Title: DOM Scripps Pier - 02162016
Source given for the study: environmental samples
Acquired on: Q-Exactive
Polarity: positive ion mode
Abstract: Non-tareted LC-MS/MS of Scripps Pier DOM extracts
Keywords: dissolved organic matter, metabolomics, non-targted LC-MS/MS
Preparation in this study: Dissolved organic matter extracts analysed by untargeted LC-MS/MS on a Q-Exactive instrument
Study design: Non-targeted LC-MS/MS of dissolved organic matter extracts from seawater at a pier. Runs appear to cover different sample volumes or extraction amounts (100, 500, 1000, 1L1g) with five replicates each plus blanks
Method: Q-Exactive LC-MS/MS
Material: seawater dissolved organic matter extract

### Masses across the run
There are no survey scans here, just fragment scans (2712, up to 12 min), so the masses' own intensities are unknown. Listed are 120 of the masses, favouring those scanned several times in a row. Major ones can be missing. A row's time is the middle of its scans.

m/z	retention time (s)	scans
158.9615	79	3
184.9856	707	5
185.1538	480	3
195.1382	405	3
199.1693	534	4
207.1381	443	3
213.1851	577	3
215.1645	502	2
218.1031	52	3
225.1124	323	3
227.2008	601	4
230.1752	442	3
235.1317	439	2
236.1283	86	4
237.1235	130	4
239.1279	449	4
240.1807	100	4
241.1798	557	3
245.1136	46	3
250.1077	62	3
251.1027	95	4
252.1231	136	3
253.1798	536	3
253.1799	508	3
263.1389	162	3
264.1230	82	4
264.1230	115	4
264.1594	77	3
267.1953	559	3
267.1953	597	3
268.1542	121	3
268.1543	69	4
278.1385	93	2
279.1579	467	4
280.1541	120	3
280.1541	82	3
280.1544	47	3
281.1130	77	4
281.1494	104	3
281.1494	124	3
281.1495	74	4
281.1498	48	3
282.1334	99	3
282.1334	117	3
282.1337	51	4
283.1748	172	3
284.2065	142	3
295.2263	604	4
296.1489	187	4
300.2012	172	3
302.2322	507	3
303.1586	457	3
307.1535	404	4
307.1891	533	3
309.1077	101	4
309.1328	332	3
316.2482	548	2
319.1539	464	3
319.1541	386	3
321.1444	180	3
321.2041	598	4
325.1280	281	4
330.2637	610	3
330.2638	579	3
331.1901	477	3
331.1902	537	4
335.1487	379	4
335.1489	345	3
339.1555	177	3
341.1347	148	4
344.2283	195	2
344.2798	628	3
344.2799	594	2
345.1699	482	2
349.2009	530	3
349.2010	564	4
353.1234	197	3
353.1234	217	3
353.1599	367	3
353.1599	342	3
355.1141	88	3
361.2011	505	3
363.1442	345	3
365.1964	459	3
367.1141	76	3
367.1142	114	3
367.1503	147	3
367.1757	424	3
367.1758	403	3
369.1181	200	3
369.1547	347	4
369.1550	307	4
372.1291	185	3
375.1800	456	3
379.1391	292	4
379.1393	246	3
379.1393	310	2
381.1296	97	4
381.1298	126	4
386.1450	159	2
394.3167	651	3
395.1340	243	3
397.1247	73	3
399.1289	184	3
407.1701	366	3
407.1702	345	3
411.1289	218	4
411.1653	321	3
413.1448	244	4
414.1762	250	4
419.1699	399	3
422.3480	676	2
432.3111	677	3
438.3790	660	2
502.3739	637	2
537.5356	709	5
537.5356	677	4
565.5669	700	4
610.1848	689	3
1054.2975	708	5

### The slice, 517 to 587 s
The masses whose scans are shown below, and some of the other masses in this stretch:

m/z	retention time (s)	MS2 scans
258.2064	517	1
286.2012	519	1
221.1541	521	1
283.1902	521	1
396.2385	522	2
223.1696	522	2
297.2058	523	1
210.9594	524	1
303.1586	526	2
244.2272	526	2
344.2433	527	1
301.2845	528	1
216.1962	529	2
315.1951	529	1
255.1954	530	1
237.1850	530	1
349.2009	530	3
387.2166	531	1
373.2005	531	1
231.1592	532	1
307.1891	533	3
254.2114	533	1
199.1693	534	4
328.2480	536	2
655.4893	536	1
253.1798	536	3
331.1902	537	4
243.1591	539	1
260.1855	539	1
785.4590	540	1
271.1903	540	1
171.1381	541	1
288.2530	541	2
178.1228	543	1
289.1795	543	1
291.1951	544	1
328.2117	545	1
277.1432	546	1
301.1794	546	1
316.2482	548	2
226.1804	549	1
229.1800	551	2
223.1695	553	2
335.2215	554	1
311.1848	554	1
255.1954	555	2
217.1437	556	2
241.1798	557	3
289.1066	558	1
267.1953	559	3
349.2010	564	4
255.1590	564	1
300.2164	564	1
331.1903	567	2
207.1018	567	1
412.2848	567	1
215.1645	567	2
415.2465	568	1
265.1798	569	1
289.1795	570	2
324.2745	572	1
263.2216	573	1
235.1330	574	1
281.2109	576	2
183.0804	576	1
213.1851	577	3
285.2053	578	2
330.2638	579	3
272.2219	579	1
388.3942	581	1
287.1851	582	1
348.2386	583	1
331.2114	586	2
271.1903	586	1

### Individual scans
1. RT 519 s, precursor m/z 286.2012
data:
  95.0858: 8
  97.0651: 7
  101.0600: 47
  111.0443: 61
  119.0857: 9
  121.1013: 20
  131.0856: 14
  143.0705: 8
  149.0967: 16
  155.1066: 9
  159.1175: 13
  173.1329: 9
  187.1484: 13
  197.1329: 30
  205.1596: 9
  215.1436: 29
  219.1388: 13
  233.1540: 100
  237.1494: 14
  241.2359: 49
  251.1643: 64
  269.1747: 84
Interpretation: C15H28NO4+; most likely C15H24O4 as [M+NH4]+. No structure assigned. Confidence 0.84.
Peak assignments: 95.0858 C7H11+; 97.0651 C6H9O+; 101.0600 C5H9O2+; 111.0443 C6H7O2+; 119.0857 C9H11+; 121.1013 C9H13+; 131.0856 C10H11+; 143.0705 C7H11O3+; 149.0967 C10H13O+; 155.1066 C9H15O2+; 159.1175 C12H15+; 173.1329 C13H17+; 187.1484 C14H19+; 197.1329 C15H17+; 205.1596 C14H21O+; 215.1436 C15H19O+; 219.1388 C14H19O2+; 233.1540 C15H21O2+; 237.1494 C14H21O3+; 251.1643 C15H23O3+; 269.1747 C15H25O4+

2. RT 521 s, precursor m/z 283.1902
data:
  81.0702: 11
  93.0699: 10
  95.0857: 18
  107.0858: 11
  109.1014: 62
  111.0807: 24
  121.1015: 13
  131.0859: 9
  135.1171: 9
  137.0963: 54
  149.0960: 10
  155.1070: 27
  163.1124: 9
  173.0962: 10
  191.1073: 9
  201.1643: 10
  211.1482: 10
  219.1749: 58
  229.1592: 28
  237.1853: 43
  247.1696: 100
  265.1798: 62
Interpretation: The ion is C16H27O4+. Confidence 1.00.
Peak assignments: 81.0702 C6H9+; 93.0699 C7H9+; 95.0857 C7H11+; 107.0858 C8H11+; 109.1014 C8H13+; 111.0807 C7H11O+; 121.1015 C9H13+; 131.0859 C10H11+; 135.1171 C10H15+; 137.0963 C9H13O+; 149.0960 C10H13O+; 155.1070 C9H15O2+; 163.1124 C11H15O+; 201.1643 C15H21+; 211.1482 C16H19+; 219.1749 C15H23O+; 229.1592 C16H21O+; 237.1853 C15H25O2+; 247.1696 C16H23O2+; 265.1798 C16H25O3+

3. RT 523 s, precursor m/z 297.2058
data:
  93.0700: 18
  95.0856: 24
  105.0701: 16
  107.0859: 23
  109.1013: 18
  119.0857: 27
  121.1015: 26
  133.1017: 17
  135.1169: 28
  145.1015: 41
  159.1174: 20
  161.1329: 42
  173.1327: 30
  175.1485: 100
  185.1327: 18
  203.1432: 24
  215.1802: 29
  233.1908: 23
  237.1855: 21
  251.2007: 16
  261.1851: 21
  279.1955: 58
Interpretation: The ion is C17H29O4+. Confidence 0.97.
Peak assignments: 93.0700 C7H9+; 95.0856 C7H11+; 105.0701 C8H9+; 107.0859 C8H11+; 109.1013 C8H13+; 119.0857 C9H11+; 121.1015 C9H13+; 133.1017 C10H13+; 135.1169 C10H15+; 145.1015 C11H13+; 159.1174 C12H15+; 161.1329 C12H17+; 175.1485 C13H19+; 185.1327 C14H17+; 203.1432 C14H19O+; 215.1802 C16H23+; 233.1908 C16H25O+; 237.1855 C15H25O2+; 251.2007 C16H27O2+; 261.1851 C17H25O2+; 279.1955 C17H27O3+

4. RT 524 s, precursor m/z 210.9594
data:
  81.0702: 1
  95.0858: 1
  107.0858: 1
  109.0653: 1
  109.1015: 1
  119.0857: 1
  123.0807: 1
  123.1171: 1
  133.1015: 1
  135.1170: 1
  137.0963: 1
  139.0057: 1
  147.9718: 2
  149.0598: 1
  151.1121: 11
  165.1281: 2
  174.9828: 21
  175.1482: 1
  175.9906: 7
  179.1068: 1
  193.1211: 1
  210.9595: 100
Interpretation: C6H6Cl3N2+; most likely C6H5Cl3N2 as [M+H]+. No structure assigned. Confidence 0.99.
Peak assignments: 147.9718 C5H4Cl2N+; 174.9828 C6H5Cl2N2+; 175.9906 C6H6Cl2N2+•; 210.9595 C6H6Cl3N2+ (precursor)

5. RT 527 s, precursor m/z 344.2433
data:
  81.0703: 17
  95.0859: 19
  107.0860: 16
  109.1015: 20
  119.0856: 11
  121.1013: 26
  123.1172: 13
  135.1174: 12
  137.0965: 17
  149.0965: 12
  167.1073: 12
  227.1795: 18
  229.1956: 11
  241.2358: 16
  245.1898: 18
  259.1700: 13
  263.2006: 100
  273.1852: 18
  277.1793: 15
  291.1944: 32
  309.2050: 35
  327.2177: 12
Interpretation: C18H34NO5+; most likely C18H30O5 as [M+NH4]+. No structure assigned. Confidence 0.96.
Peak assignments: 81.0703 C6H9+; 95.0859 C7H11+; 107.0860 C8H11+; 109.1015 C8H13+; 119.0856 C9H11+; 121.1013 C9H13+; 123.1172 C9H15+; 135.1174 C10H15+; 137.0965 C9H13O+; 149.0965 C10H13O+; 167.1073 C10H15O2+; 227.1795 C17H23+; 229.1956 C17H25+; 245.1898 C17H25O+; 259.1700 C17H23O2+; 263.2006 C17H27O2+; 273.1852 C18H25O2+; 277.1793 C17H25O3+; 327.2177 C18H31O5+

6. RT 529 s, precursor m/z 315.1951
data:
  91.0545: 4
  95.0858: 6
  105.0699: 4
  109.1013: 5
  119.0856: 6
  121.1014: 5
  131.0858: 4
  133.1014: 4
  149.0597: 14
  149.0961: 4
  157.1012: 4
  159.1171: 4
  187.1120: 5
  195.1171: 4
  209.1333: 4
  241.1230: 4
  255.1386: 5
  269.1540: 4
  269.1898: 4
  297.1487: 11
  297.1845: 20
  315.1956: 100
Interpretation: The ion is C20H27O3+. Confidence 1.00.
Peak assignments: 91.0545 C7H7+; 95.0858 C7H11+; 105.0699 C8H9+; 109.1013 C8H13+; 119.0856 C9H11+; 121.1014 C9H13+; 131.0858 C10H11+; 133.1014 C10H13+; 149.0597 C9H9O2+; 149.0961 C10H13O+; 157.1012 C12H13+; 159.1171 C12H15+; 187.1120 C13H15O+; 195.1171 C15H15+; 209.1333 C16H17+; 241.1230 C16H17O2+; 255.1386 C17H19O2+; 269.1540 C18H21O2+; 269.1898 C19H25O+; 297.1845 C20H25O2+; 315.1956 C20H27O3+ (precursor)
Possible structures (probability): 16% 4-Oxoretinoic acid, CC(C=CC1=C(C)C(=O)CCC1(C)C)=CC=CC(C)=CC(=O)O as [M+H]+; 6% C=C1C2CC(=O)C3(CCC4C(C)(C)C(O)C(=O)CC4(C)C3C2)C1O as [M+H-H2O]+; 4% Glaucocalyxin A, C=C1C(=O)C23C(O)CC4C(C)(C)C(=O)CCC4(C)C2CCC1C3O as [M+H-H2O]+; 74% something else

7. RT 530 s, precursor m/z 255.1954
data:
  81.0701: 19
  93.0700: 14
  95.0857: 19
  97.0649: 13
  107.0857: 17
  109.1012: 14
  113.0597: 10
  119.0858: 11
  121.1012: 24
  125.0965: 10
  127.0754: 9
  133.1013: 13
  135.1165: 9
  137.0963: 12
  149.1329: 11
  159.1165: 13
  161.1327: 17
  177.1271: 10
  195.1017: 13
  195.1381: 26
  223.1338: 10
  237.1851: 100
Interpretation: C15H27O3+; most likely C15H26O3 as [M+H]+. No structure assigned. Confidence 0.71.
Peak assignments: 81.0701 C6H9+; 93.0700 C7H9+; 95.0857 C7H11+; 97.0649 C6H9O+; 107.0857 C8H11+; 109.1012 C8H13+; 113.0597 C6H9O2+; 119.0858 C9H11+; 121.1012 C9H13+; 125.0965 C8H13O+; 127.0754 C7H11O2+; 133.1013 C10H13+; 135.1165 C10H15+; 137.0963 C9H13O+; 149.1329 C11H17+; 159.1165 C12H15+; 161.1327 C12H17+; 177.1271 C12H17O+; 195.1381 C12H19O2+; 237.1851 C15H25O2+

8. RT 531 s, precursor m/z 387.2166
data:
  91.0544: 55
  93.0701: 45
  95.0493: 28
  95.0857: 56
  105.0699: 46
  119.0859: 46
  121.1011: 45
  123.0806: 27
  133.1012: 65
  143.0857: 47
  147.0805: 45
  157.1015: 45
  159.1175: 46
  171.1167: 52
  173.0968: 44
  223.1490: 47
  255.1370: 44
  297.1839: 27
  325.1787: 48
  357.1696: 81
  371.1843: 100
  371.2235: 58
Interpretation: Ion formula probably C23H31O5+. Confidence 0.52.
Peak assignments: 91.0544 C7H7+; 93.0701 C7H9+; 95.0493 C6H7O+; 95.0857 C7H11+; 105.0699 C8H9+; 119.0859 C9H11+; 121.1011 C9H13+; 123.0806 C8H11O+; 133.1012 C10H13+; 143.0857 C11H11+; 147.0805 C10H11O+; 157.1015 C12H13+; 159.1175 C12H15+; 171.1167 C13H15+; 173.0968 C12H13O+; 223.1490 C17H19+; 357.1696 C21H25O5+; 371.1843 C22H27O5+

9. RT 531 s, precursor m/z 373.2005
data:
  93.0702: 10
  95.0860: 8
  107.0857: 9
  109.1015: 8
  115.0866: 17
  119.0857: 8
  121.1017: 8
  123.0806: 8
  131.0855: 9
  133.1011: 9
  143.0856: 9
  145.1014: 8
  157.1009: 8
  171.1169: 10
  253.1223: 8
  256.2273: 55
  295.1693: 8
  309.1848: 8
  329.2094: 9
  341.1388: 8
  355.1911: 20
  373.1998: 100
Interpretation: Ion formula probably C22H29O5+. Confidence 0.84.
Peak assignments: 93.0702 C7H9+; 95.0860 C7H11+; 107.0857 C8H11+; 109.1015 C8H13+; 119.0857 C9H11+; 121.1017 C9H13+; 123.0806 C8H11O+; 131.0855 C10H11+; 133.1011 C10H13+; 143.0856 C11H11+; 145.1014 C11H13+; 157.1009 C12H13+; 171.1169 C13H15+; 253.1223 C17H17O2+; 295.1693 C20H23O2+; 309.1848 C21H25O2+; 355.1911 C22H27O4+; 373.1998 C22H29O5+ (precursor)

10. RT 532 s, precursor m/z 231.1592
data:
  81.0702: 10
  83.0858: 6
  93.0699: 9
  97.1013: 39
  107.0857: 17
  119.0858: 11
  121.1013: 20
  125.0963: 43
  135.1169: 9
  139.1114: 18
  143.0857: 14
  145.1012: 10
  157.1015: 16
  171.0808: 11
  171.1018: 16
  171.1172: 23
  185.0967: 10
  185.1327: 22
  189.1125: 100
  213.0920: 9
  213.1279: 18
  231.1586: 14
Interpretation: C12H23O4+; most likely C12H22O4 as [M+H]+. No structure assigned. Confidence 0.97.
Peak assignments: 81.0702 C6H9+; 83.0858 C6H11+; 93.0699 C7H9+; 97.1013 C7H13+; 107.0857 C8H11+; 119.0858 C9H11+; 121.1013 C9H13+; 125.0963 C8H13O+; 135.1169 C10H15+; 139.1114 C9H15O+; 143.0857 C11H11+; 145.1012 C11H13+; 171.1018 C9H15O3+; 189.1125 C9H17O4+; 231.1586 C12H23O4+ (precursor)
Possible structures for C12H22O4 [M+H]+ (probability): 8% 10-ethoxy-10-oxodecanoic acid, CCOC(=O)CCCCCCCCC(=O)O; 8% Dodecanedioic acid, O=C(O)CCCCCCCCCCC(=O)O; 5% 9-oxo-9-propoxynonanoic acid, CCCOC(=O)CCCCCCCC(=O)O (in silico); 5% 9-oxo-9-propan-2-yloxynonanoic acid, CC(C)OC(=O)CCCCCCCC(=O)O (in silico); 3% 9-O-ethyl 1-O-methyl nonanedioate, CCOC(=O)CCCCCCCC(=O)OC; 71% something else

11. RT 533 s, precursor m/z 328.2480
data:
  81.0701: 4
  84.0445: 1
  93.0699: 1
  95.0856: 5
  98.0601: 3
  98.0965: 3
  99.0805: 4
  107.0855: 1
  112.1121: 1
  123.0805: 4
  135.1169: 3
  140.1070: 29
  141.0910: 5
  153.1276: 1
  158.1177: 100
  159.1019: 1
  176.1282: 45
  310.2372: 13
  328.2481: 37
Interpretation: Level 3: C18H33NO4 | [M+H]+ | CC(C)CC1NC(=O)CCCCCCCC(C)OC(=O)CC1O or isomer.
Peak assignments: 107.0855 C8H11+; 112.1121 C7H14N+; 123.0805 C8H11O+; 135.1169 C10H15+; 140.1070 C8H14NO+; 158.1177 C8H16NO2+; 176.1282 C8H18NO3+; 310.2372 C18H32NO3+; 328.2481 C18H34NO4+ (precursor)

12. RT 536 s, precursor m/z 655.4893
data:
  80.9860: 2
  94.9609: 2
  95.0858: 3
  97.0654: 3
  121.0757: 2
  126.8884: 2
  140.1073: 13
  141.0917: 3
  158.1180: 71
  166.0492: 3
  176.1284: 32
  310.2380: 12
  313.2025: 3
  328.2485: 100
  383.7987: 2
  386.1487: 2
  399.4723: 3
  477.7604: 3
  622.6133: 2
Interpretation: Elutes with scan 11, and together they fit one molecule, C18H33NO4, as [M+H]+ there and [2M+H]+ here. So this ion is probably C36H67N2O8+.
Peak assignments: 140.1073 C8H14NO+; 158.1180 C8H16NO2+; 176.1284 C8H18NO3+; 310.2380 C18H32NO3+; 328.2485 C18H34NO4+

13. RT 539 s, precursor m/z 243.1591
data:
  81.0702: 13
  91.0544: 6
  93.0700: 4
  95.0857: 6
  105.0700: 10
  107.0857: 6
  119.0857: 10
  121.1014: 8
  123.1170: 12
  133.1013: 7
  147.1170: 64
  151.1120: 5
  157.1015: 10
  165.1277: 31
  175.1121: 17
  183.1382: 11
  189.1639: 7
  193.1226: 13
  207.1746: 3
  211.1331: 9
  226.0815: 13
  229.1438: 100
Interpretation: Tentatively the lipid FA 12:2;O2 methyl ester (C13H22O4, [M+H]+). Confidence 0.55.
Peak assignments: 81.0702 C6H9+; 91.0544 C7H7+; 95.0857 C7H11+; 105.0700 C8H9+; 107.0857 C8H11+; 119.0857 C9H11+; 121.1014 C9H13+; 123.1170 C9H15+; 133.1013 C10H13+; 147.1170 C11H15+; 151.1120 C10H15O+; 157.1015 C12H13+; 165.1277 C11H17O+; 175.1121 C12H15O+; 183.1382 C11H19O2+; 193.1226 C12H17O2+; 211.1331 C12H19O3+; 229.1438 C12H21O4+

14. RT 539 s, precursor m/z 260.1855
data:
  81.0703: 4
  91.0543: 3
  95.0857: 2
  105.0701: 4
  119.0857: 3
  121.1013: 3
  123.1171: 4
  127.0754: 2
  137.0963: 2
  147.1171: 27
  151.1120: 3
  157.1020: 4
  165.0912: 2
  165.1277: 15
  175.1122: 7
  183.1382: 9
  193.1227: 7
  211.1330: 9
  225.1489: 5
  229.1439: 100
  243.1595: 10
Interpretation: Appears at about the same time as scan 13, and together they fit one molecule, C13H22O4, as [M+H]+ there and [M+NH4]+ here. So this ion is probably C13H26NO4+.
Peak assignments: 81.0703 C6H9+; 147.1171 C11H15+; 157.1020 C12H13+; 165.1277 C11H17O+; 175.1122 C12H15O+; 183.1382 C11H19O2+; 193.1227 C12H17O2+; 211.1330 C12H19O3+; 225.1489 C13H21O3+; 229.1439 C12H21O4+; 243.1595 C13H23O4+

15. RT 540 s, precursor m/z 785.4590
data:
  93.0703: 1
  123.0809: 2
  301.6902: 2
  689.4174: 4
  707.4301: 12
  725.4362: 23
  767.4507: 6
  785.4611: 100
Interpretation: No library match. No formula scored well. Precursor loses H2O to 767.4507, C2H4O2 to 725.4362. Fragments with one fitting formula: 123.0809 C8H11O+, 93.0703 C7H9+.

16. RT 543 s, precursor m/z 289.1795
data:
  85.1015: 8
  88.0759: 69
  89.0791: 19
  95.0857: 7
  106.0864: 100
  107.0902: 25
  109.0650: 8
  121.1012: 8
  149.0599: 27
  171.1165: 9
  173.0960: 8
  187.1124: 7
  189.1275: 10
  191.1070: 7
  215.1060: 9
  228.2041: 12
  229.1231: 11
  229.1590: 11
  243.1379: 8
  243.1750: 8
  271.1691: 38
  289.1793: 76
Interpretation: The ion is C18H25O3+.

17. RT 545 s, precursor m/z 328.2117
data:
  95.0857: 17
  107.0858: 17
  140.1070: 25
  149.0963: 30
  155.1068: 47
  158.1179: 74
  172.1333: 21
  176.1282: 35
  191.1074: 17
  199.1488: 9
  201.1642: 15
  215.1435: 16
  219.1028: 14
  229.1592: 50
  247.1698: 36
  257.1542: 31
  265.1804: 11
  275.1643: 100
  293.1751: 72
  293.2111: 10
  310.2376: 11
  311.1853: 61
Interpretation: The ion is C17H30NO5+. Confidence 0.98.
Peak assignments: 95.0857 C7H11+; 107.0858 C8H11+; 149.0963 C10H13O+; 155.1068 C9H15O2+; 158.1179 C8H16NO2+; 172.1333 C9H18NO2+; 176.1282 C8H18NO3+; 199.1488 C15H19+; 201.1642 C15H21+; 215.1435 C15H19O+; 229.1592 C16H21O+; 247.1698 C16H23O2+; 257.1542 C17H21O2+; 265.1804 C16H25O3+; 275.1643 C17H23O3+; 293.1751 C17H25O4+; 311.1853 C17H27O5+

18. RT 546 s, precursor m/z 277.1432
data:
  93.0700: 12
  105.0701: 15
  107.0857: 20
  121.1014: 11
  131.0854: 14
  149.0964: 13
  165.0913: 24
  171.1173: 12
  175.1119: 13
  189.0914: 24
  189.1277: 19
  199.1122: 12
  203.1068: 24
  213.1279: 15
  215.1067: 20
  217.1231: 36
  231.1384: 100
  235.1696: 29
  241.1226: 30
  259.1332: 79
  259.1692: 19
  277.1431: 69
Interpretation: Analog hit: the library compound | CC(C(=O)O)=C1CCC2(C)CCC(=O)C(C)C2C1=O | [M+H]+ | delta +12.0000 | +C. (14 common, 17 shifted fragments) Formula C16H20O4, [M+H]+. The scaffold is a hypothesis.
Peak assignments: 93.0700 C7H9+; 105.0701 C8H9+; 107.0857 C8H11+; 121.1014 C9H13+; 131.0854 C10H11+; 149.0964 C10H13O+; 171.1173 C13H15+; 175.1119 C12H15O+; 189.0914 C12H13O2+; 189.1277 C13H17O+; 203.1068 C13H15O2+; 213.1279 C15H17O+; 217.1231 C14H17O2+; 231.1384 C15H19O2+; 241.1226 C16H17O2+; 259.1332 C16H19O3+; 277.1431 C16H21O4+ (precursor)

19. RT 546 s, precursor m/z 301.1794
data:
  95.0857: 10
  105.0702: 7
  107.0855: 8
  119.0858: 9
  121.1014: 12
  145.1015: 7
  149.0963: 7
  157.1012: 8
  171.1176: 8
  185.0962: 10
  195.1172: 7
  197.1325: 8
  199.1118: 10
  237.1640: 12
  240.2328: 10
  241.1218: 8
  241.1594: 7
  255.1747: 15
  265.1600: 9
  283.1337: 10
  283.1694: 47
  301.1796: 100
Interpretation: The ion is C19H25O3+. Confidence 1.00.
Peak assignments: 95.0857 C7H11+; 105.0702 C8H9+; 107.0855 C8H11+; 119.0858 C9H11+; 121.1014 C9H13+; 145.1015 C11H13+; 149.0963 C10H13O+; 157.1012 C12H13+; 171.1176 C13H15+; 185.0962 C13H13O+; 195.1172 C15H15+; 197.1325 C15H17+; 199.1118 C14H15O+; 237.1640 C18H21+; 241.1218 C16H17O2+; 241.1594 C17H21O+; 255.1747 C18H23O+; 265.1600 C19H21O+; 283.1694 C19H23O2+; 301.1796 C19H25O3+ (precursor)

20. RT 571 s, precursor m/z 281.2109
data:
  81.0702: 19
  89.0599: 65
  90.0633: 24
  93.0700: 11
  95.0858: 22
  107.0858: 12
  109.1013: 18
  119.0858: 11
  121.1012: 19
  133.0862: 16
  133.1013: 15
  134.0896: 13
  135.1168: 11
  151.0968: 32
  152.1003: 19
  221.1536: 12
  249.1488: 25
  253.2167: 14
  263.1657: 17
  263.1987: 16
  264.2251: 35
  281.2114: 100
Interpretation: Ion formula probably C17H29O3+. Confidence 0.52.
Peak assignments: 81.0702 C6H9+; 93.0700 C7H9+; 95.0858 C7H11+; 107.0858 C8H11+; 109.1013 C8H13+; 119.0858 C9H11+; 121.1012 C9H13+; 133.1013 C10H13+; 135.1168 C10H15+; 221.1536 C14H21O2+; 253.2167 C16H29O2+; 281.2114 C17H29O3+ (precursor)

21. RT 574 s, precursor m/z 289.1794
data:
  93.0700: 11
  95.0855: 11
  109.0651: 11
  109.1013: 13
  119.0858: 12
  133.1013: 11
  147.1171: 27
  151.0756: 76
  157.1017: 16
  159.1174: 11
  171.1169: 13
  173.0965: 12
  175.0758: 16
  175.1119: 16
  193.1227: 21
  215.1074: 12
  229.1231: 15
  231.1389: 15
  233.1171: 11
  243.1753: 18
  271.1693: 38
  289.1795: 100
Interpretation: The ion is C18H25O3+. Confidence 1.00.
Peak assignments: 93.0700 C7H9+; 95.0855 C7H11+; 109.0651 C7H9O+; 109.1013 C8H13+; 119.0858 C9H11+; 133.1013 C10H13+; 147.1171 C11H15+; 151.0756 C9H11O2+; 157.1017 C12H13+; 159.1174 C12H15+; 171.1169 C13H15+; 173.0965 C12H13O+; 175.0758 C11H11O2+; 175.1119 C12H15O+; 193.1227 C12H17O2+; 215.1074 C14H15O2+; 229.1231 C15H17O2+; 231.1389 C15H19O2+; 233.1171 C14H17O3+; 243.1753 C17H23O+; 271.1693 C18H23O2+; 289.1795 C18H25O3+ (precursor)

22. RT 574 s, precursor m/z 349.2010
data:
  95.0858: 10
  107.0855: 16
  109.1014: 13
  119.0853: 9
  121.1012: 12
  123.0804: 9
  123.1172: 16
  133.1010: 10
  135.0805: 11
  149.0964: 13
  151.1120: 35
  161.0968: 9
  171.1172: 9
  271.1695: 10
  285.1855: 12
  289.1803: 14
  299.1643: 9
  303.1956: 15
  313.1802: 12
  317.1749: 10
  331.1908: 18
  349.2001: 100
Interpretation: The ion is C20H29O5+. Confidence 1.00.
Peak assignments: 95.0858 C7H11+; 107.0855 C8H11+; 109.1014 C8H13+; 119.0853 C9H11+; 121.1012 C9H13+; 123.0804 C8H11O+; 123.1172 C9H15+; 133.1010 C10H13+; 135.0805 C9H11O+; 149.0964 C10H13O+; 151.1120 C10H15O+; 161.0968 C11H13O+; 171.1172 C13H15+; 271.1695 C18H23O2+; 285.1855 C19H25O2+; 289.1803 C18H25O3+; 299.1643 C19H23O3+; 303.1956 C19H27O3+; 313.1802 C20H25O3+; 317.1749 C19H25O4+; 331.1908 C20H27O4+; 349.2001 C20H29O5+ (precursor)

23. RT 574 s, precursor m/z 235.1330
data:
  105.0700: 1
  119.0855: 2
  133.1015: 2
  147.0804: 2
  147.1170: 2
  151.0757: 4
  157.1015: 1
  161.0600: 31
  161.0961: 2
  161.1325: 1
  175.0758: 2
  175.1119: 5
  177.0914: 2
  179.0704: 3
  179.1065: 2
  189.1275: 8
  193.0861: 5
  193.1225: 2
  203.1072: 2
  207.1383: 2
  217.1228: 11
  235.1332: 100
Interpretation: The ion is C14H19O3+. Confidence 1.00.
Peak assignments: 105.0700 C8H9+; 119.0855 C9H11+; 133.1015 C10H13+; 147.0804 C10H11O+; 147.1170 C11H15+; 151.0757 C9H11O2+; 157.1015 C12H13+; 161.0600 C10H9O2+; 161.0961 C11H13O+; 161.1325 C12H17+; 175.0758 C11H11O2+; 175.1119 C12H15O+; 177.0914 C11H13O2+; 179.0704 C10H11O3+; 179.1065 C11H15O2+; 189.1275 C13H17O+; 193.0861 C11H13O3+; 193.1225 C12H17O2+; 203.1072 C13H15O2+; 207.1383 C13H19O2+; 217.1228 C14H17O2+; 235.1332 C14H19O3+ (precursor)

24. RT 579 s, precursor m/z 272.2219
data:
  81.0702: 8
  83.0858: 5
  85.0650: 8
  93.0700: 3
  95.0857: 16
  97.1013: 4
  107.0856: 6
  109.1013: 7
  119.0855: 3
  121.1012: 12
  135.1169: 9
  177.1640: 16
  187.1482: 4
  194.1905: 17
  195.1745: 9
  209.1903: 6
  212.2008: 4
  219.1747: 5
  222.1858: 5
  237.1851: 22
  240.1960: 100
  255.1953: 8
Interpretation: The ion is C15H30NO3+. Confidence 1.00.
Peak assignments: 81.0702 C6H9+; 83.0858 C6H11+; 85.0650 C5H9O+; 95.0857 C7H11+; 97.1013 C7H13+; 107.0856 C8H11+; 109.1013 C8H13+; 121.1012 C9H13+; 135.1169 C10H15+; 177.1640 C13H21+; 187.1482 C14H19+; 194.1905 C13H24N+; 195.1745 C13H23O+; 209.1903 C14H25O+; 212.2008 C13H26NO+; 219.1747 C15H23O+; 222.1858 C14H24NO+; 237.1851 C15H25O2+; 240.1960 C14H26NO2+; 255.1953 C15H27O3+

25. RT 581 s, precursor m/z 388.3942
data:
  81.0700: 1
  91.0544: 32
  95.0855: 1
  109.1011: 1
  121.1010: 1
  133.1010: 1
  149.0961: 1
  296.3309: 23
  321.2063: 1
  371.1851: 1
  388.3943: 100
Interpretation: The ion is C27H50N+. Confidence 1.00.
Peak assignments: 91.0544 C7H7+; 296.3309 C20H42N+; 388.3943 C27H50N+ (precursor)

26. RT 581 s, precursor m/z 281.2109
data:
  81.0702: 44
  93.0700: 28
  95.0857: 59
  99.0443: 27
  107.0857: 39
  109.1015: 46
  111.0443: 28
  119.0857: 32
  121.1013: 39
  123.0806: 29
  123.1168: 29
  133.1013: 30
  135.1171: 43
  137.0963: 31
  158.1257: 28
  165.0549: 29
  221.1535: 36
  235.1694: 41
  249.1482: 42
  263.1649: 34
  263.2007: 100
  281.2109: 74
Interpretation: The ion is C17H29O3+. Confidence 1.00.
Peak assignments: 81.0702 C6H9+; 93.0700 C7H9+; 95.0857 C7H11+; 99.0443 C5H7O2+; 107.0857 C8H11+; 109.1015 C8H13+; 111.0443 C6H7O2+; 119.0857 C9H11+; 121.1013 C9H13+; 123.0806 C8H11O+; 123.1168 C9H15+; 133.1013 C10H13+; 135.1171 C10H15+; 137.0963 C9H13O+; 221.1535 C14H21O2+; 235.1694 C15H23O2+; 263.2007 C17H27O2+; 281.2109 C17H29O3+ (precursor)

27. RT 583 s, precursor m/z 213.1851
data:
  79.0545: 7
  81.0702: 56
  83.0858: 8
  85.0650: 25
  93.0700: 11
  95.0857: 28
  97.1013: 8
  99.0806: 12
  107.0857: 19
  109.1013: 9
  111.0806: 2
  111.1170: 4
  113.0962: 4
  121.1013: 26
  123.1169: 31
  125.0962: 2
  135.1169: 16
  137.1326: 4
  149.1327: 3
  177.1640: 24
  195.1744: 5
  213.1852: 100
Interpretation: C13H25O2+; most likely C13H24O2 as [M+H]+. No structure assigned. Confidence 0.89.
Peak assignments: 79.0545 C6H7+; 81.0702 C6H9+; 83.0858 C6H11+; 85.0650 C5H9O+; 93.0700 C7H9+; 95.0857 C7H11+; 97.1013 C7H13+; 99.0806 C6H11O+; 107.0857 C8H11+; 109.1013 C8H13+; 111.1170 C8H15+; 113.0962 C7H13O+; 123.1169 C9H15+; 125.0962 C8H13O+; 135.1169 C10H15+; 137.1326 C10H17+; 149.1327 C11H17+; 177.1640 C13H21+; 195.1744 C13H23O+; 213.1852 C13H25O2+ (precursor)

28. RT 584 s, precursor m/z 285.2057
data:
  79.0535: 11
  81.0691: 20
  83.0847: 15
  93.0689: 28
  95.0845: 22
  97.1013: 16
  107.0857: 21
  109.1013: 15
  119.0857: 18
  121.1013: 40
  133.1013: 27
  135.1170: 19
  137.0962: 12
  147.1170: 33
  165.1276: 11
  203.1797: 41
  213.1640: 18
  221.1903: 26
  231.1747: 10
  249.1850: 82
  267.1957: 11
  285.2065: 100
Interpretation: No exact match. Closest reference: 8-hydroxy-8-(3-octyloxiran-2-yl)octanoic acid, CCCCCCCCC1OC1C(O)CCCCCCC(=O)O ([M+H]+ 315.2530), shifted by -30.0470 (-C2H6). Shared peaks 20, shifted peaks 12. That gives C16H28O4 ([M+H]+). The formula is firmer than the structure.
Peak assignments: 79.0535 C6H7+; 81.0691 C6H9+; 83.0847 C6H11+; 97.1013 C7H13+; 107.0857 C8H11+; 109.1013 C8H13+; 119.0857 C9H11+; 121.1013 C9H13+; 135.1170 C10H15+; 137.0962 C9H13O+; 147.1170 C11H15+; 203.1797 C15H23+; 213.1640 C16H21+; 221.1903 C15H25O+; 231.1747 C16H23O+; 249.1850 C16H25O2+; 285.2065 C16H29O4+ (precursor)

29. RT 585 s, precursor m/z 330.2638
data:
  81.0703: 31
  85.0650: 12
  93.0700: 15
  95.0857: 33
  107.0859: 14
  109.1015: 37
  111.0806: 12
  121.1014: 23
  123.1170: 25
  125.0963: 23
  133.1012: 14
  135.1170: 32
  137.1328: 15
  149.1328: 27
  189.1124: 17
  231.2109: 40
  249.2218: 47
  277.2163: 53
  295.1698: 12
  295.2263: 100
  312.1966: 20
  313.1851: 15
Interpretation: C18H36NO4+; most likely C18H32O4 as [M+NH4]+. No structure assigned. Confidence 0.95.
Peak assignments: 81.0703 C6H9+; 85.0650 C5H9O+; 93.0700 C7H9+; 95.0857 C7H11+; 107.0859 C8H11+; 109.1015 C8H13+; 111.0806 C7H11O+; 121.1014 C9H13+; 123.1170 C9H15+; 125.0963 C8H13O+; 133.1012 C10H13+; 135.1170 C10H15+; 137.1328 C10H17+; 149.1328 C11H17+; 189.1124 C9H17O4+; 231.2109 C17H27+; 249.2218 C17H29O+; 277.2163 C18H29O2+; 295.2263 C18H31O3+

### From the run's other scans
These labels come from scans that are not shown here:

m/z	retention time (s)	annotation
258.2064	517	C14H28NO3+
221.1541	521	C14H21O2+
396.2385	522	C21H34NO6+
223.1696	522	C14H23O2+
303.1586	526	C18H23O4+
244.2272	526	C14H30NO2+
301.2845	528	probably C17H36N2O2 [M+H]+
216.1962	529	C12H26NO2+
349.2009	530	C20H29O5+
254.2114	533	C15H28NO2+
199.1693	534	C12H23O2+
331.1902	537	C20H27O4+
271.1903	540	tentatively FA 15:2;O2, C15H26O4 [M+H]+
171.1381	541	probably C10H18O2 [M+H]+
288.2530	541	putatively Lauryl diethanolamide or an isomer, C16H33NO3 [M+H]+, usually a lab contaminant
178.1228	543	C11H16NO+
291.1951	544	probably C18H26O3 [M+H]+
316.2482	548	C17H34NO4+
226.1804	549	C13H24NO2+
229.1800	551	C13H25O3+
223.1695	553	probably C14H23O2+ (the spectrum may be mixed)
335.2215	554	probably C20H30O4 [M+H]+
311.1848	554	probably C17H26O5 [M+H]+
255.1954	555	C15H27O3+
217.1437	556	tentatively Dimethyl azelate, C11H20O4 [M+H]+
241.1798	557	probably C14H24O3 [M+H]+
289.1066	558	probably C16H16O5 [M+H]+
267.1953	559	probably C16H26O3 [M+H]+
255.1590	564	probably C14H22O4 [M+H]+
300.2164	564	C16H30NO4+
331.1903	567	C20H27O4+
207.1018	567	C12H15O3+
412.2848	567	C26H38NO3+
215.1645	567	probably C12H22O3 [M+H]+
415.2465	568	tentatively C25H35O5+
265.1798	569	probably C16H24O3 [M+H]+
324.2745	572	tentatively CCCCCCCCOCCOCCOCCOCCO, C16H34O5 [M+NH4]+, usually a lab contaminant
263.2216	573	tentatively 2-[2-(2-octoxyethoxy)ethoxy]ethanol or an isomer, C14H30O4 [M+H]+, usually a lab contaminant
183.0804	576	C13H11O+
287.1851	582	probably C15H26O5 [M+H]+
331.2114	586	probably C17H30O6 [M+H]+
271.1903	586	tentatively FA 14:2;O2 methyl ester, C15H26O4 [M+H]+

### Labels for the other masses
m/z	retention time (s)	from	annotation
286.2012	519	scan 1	probably C15H24O4 [M+NH4]+
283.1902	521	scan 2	C16H27O4+
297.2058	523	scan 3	C17H29O4+
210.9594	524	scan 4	probably C6H5Cl3N2 [M+H]+
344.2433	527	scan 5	probably C18H30O5 [M+NH4]+
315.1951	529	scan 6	C20H27O3+
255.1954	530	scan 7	probably C15H26O3 [M+H]+
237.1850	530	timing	probably [M+H-H2O]+ of the molecule that gives 255.1954 (C15H26O3)
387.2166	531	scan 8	tentatively C23H31O5+
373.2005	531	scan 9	tentatively C22H29O5+
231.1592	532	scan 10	probably C12H22O4 [M+H]+
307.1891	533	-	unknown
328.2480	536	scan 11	tentatively CC(C)CC1NC(=O)CCCCCCCC(C)OC(=O)CC1O or an isomer, C18H33NO4 [M+H]+
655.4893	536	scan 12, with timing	probably [2M+H]+ of the molecule that gives 328.2480 (tentatively CC(C)CC1NC(=O)CCCCCCCC(C)OC(=O)CC1O or an isomer)
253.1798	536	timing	probably [M+H-H2O]+ of the molecule that gives 271.1903 (tentatively FA 15:2;O2)
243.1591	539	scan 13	tentatively FA 12:2;O2 methyl ester, C13H22O4 [M+H]+
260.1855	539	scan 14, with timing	probably [M+NH4]+ of the molecule that gives 243.1591 (tentatively FA 12:2;O2 methyl ester)
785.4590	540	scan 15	unknown
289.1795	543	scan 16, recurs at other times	probably C18H25O3+ (perhaps background, or a peak's tail)
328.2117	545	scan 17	C17H30NO5+
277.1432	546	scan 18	probably C16H20O4 [M+H]+
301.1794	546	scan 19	C19H25O3+
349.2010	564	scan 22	C20H29O5+
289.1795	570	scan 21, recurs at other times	C18H25O3+ (perhaps background, or a peak's tail)
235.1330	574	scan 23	C14H19O3+
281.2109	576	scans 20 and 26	tentatively C17H29O3+
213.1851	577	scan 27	probably C13H24O2 [M+H]+
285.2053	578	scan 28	probably C16H28O4 [M+H]+
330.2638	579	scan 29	probably C18H32O4 [M+NH4]+
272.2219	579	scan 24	C15H30NO3+
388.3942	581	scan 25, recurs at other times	C27H50N+ (perhaps background, or a peak's tail)
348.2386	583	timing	probably [M+NH4]+ of the molecule that gives 331.2114 (C17H30O6)

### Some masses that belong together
- At 530 s, 2 masses probably come from one molecule, C15H26O3: 255.1954 [M+H]+ and 237.1850 [M+H-H2O]+.
- At 536 s, 2 masses probably come from one molecule, tentatively CC(C)CC1NC(=O)CCCCCCCC(C)OC(=O)CC1O or an isomer (C18H33NO4): 328.2480 [M+H]+ and 655.4893 [2M+H]+.
- At 539 s, 2 masses probably come from one molecule, tentatively FA 12:2;O2 methyl ester (C13H22O4): 243.1591 [M+H]+ and 260.1855 [M+NH4]+.
- At 540 s, 2 masses probably come from one molecule, tentatively FA 15:2;O2 (C15H26O4): 271.1903 [M+H]+ and 253.1798 [M+H-H2O]+.
- At 586 s, 2 masses probably come from one molecule, C17H30O6: 331.2114 [M+H]+ and 348.2386 [M+NH4]+.